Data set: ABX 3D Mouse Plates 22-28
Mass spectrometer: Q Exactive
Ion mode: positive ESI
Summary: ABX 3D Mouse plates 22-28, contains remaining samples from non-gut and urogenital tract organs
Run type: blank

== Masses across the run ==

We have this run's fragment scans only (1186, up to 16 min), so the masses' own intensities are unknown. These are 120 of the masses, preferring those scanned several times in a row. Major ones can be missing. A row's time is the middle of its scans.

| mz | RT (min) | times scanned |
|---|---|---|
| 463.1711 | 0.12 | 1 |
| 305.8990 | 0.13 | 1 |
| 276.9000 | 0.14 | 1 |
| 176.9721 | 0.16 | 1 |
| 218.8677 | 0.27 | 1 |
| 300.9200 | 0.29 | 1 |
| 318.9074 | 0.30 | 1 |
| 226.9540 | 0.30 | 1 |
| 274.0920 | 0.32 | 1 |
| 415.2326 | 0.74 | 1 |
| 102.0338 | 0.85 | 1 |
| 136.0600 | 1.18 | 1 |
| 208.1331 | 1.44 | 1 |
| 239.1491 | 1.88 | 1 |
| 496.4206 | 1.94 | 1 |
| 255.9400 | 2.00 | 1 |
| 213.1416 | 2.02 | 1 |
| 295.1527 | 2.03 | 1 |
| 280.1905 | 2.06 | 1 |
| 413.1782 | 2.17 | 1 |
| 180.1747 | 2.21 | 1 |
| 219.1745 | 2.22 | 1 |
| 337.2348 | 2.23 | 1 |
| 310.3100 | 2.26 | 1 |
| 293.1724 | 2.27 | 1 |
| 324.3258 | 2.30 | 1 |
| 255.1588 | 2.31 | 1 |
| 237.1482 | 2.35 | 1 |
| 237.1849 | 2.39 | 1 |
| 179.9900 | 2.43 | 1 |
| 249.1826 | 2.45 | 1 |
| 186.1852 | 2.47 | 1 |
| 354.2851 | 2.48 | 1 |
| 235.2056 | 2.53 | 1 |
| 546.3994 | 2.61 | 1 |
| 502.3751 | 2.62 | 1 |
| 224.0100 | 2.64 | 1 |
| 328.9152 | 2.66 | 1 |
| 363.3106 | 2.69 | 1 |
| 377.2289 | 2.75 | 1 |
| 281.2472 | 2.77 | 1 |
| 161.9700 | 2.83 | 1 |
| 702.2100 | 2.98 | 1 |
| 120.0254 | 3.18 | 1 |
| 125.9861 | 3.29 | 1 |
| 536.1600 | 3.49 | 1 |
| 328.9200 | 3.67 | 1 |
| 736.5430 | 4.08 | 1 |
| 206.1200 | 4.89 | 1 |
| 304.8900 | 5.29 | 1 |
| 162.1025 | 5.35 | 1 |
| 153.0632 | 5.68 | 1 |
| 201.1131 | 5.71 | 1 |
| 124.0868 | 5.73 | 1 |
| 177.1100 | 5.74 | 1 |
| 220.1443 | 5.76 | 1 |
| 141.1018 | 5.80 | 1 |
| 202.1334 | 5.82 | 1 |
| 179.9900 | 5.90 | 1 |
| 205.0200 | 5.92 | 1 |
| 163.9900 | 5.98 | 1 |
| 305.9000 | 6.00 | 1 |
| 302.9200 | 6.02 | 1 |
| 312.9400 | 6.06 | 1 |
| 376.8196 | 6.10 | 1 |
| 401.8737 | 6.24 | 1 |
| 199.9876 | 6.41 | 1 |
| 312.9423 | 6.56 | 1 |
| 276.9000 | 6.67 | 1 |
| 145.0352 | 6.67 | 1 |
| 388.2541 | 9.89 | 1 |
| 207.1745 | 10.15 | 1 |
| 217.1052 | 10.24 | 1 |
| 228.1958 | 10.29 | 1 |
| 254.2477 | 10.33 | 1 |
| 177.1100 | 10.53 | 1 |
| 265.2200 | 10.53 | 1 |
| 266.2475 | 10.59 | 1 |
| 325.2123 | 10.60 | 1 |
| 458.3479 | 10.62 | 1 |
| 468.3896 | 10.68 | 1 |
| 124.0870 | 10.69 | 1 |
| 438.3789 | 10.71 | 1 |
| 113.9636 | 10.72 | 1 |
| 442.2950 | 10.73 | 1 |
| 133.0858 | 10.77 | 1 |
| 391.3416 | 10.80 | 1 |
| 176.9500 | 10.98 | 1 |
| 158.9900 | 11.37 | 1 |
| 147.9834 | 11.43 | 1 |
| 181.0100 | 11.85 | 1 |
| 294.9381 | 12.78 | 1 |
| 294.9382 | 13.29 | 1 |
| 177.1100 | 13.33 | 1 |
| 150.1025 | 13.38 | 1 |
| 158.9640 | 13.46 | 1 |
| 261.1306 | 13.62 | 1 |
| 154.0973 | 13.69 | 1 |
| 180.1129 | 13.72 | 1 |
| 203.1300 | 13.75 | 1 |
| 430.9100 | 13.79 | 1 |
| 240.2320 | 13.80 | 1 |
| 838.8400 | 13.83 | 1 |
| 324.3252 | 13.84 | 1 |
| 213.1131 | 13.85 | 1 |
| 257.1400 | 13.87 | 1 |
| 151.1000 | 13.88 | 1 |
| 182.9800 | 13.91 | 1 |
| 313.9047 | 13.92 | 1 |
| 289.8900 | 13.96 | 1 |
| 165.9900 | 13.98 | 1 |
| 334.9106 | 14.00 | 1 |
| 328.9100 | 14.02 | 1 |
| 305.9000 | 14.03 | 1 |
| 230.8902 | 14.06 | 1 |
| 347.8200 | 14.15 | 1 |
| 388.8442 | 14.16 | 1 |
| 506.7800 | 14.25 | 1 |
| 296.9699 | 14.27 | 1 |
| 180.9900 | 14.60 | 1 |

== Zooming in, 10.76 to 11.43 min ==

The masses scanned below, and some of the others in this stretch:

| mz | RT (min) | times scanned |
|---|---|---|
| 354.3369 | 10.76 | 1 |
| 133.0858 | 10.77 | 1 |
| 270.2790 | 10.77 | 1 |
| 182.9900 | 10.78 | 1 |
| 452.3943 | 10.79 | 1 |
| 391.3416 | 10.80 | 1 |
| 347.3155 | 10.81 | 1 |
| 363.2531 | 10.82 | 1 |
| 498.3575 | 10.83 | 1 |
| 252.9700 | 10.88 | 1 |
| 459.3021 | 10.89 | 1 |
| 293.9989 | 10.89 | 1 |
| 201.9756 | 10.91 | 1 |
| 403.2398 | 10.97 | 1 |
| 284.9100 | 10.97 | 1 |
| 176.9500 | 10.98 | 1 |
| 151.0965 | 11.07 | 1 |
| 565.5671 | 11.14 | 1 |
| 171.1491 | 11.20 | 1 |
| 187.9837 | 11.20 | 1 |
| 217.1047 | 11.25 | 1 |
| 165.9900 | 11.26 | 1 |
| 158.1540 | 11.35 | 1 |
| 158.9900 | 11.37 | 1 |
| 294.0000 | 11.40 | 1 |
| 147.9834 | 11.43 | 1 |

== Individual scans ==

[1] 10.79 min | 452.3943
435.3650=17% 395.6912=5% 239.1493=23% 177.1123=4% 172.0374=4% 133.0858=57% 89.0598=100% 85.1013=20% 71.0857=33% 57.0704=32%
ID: Likely formula C24H50O6 ([M+NH4]+, ion C24H54NO6+).
Ranked candidates for C24H50O6 [M+NH4]+: 0.54 CCCCCCCCCCCCCCOCCOCCOCCOCCOCCO | 0.46 something else
Fragment ions: m/z 57.0704 C4H9+ | m/z 71.0857 C5H11+ | m/z 85.1013 C6H13+ | m/z 239.1493 C10H23O6+

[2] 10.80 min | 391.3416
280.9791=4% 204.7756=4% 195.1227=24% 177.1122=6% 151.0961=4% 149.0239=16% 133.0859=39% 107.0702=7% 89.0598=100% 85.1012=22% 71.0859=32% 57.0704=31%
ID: Likely formula C22H46O5 ([M+H]+, ion C22H47O5+). Likely class: Organooxygen compounds.
Ranked candidates for C22H46O5 [M+H]+: 0.54 2-[2-[2-(2-tetradecoxyethoxy)ethoxy]ethoxy]ethanol, CCCCCCCCCCCCCCOCCOCCOCCOCCO | 0.46 something else
Fragment ions: m/z 57.0704 C4H9+ | m/z 71.0859 C5H11+ | m/z 85.1012 C6H13+ | m/z 107.0702 C4H11O3+ | m/z 151.0961 C6H15O4+ | m/z 195.1227 C8H19O5+ (loss of C14H28)

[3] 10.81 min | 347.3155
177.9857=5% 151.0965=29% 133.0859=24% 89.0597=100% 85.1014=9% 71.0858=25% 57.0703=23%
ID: Tentatively 2-[2-(2-tetradecoxyethoxy)ethoxy]ethanol, CCCCCCCCCCCCCCOCCOCCOCCO or a related isomer (C20H42O4, [M+H]+).
Ranked candidates for C20H42O4 [M+H]+: 0.41 2-[2-(2-tetradecoxyethoxy)ethoxy]ethanol, CCCCCCCCCCCCCCOCCOCCOCCO | 0.59 something else
Fragment ions: m/z 57.0703 C4H9+ | m/z 71.0858 C5H11+ | m/z 85.1014 C6H13+ | m/z 151.0965 C6H15O4+ (loss of C14H28)

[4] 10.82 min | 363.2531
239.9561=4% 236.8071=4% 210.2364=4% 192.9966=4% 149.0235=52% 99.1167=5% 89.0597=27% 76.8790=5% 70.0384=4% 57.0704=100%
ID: Tentatively Diheptyl phthalate, CCCCCCCOC(=O)c1ccccc1C(=O)OCCCCCCC or a related isomer (C22H34O4, [M+H]+). Likely class: Benzene and substituted derivatives.
Fragment ions: m/z 57.0704 C4H9+ | m/z 99.1167 C7H15+ | m/z 149.0235 C8H5O3+

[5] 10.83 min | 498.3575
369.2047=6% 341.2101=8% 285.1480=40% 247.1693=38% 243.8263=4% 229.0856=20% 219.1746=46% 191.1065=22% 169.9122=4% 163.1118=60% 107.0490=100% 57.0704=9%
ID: Composition C31H48NO4+; not identified further.
Fragment ions: m/z 57.0704 C4H9+ | m/z 107.0490 C7H7O+ | m/z 163.1118 C11H15O+ | m/z 191.1065 C12H15O2+ | m/z 219.1746 C15H23O+ | m/z 229.0856 C14H13O3+ | m/z 247.1693 C16H23O2+ | m/z 285.1480 C18H21O3+ | m/z 341.2101 C22H29O3+ (loss of C9H19NO)

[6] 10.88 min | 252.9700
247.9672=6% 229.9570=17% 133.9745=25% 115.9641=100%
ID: Likely inorganic or metal-containing ion.

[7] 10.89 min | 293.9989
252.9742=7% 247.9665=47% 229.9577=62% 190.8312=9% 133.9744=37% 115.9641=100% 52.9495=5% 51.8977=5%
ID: Likely inorganic or metal-containing ion.

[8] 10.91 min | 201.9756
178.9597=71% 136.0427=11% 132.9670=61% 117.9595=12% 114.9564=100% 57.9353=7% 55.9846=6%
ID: Likely inorganic or metal-containing ion.

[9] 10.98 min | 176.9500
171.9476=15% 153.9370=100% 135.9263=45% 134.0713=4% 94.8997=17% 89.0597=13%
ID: Likely inorganic or metal-containing ion.

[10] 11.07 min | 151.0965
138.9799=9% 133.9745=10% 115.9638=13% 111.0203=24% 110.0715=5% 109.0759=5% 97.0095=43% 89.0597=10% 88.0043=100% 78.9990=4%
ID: Composition C6H15O4+; not identified further. Much of the strong signal is not assigned to this ion.

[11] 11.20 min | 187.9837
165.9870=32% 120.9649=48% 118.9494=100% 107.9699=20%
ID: Likely inorganic or metal-containing ion.

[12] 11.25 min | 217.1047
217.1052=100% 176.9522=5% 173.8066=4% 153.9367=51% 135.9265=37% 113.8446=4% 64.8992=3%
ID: Likely inorganic or metal-containing ion.

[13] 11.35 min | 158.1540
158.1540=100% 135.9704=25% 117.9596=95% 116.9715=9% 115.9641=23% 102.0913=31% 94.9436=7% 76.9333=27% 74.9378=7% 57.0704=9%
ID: Best ion formula, uncertain: C9H20NO+. Much of the strong signal is not assigned to this ion.

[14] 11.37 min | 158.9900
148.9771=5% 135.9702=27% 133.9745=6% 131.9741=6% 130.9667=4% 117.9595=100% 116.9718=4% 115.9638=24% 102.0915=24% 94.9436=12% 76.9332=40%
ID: Likely inorganic or metal-containing ion.

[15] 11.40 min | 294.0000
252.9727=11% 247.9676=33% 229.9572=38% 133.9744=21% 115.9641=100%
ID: Likely inorganic or metal-containing ion.

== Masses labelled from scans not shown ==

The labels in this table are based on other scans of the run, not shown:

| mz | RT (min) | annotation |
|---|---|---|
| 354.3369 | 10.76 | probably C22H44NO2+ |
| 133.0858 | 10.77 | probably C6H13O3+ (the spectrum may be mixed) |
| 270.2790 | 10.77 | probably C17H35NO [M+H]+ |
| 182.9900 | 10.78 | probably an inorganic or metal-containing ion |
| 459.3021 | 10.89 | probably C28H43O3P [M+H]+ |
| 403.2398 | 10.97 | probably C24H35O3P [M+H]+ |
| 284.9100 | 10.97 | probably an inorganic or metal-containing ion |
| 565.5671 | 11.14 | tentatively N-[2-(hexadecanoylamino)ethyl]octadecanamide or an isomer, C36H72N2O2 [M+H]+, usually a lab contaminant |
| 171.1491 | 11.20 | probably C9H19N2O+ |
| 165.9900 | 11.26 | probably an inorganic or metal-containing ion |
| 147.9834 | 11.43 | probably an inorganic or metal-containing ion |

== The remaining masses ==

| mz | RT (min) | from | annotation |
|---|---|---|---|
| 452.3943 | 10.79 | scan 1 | probably C24H50O6 [M+NH4]+ |
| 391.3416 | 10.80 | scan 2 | probably C22H46O5 [M+H]+ |
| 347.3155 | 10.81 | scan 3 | tentatively 2-[2-(2-tetradecoxyethoxy)ethoxy]ethanol or an isomer, C20H42O4 [M+H]+, usually a lab contaminant |
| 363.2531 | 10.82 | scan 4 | tentatively Diheptyl phthalate or an isomer, C22H34O4 [M+H]+, usually a lab contaminant |
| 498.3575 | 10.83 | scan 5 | C31H48NO4+ |
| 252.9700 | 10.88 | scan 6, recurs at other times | probably an inorganic or metal-containing ion (perhaps background, or a peak's tail) |
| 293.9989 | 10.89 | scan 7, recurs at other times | probably an inorganic or metal-containing ion (perhaps background, or a peak's tail) |
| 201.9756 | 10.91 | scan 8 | probably an inorganic or metal-containing ion |
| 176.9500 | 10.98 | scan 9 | probably an inorganic or metal-containing ion |
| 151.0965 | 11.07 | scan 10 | probably C6H15O4+ (the spectrum may be mixed) |
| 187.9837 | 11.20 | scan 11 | probably an inorganic or metal-containing ion |
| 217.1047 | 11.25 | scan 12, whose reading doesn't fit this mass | unknown |
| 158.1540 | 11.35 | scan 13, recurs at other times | tentatively C9H20NO+ (the spectrum may be mixed) (perhaps background, or a peak's tail) |
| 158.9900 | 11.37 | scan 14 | probably an inorganic or metal-containing ion |
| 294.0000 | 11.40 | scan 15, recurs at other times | probably an inorganic or metal-containing ion (perhaps background, or a peak's tail) |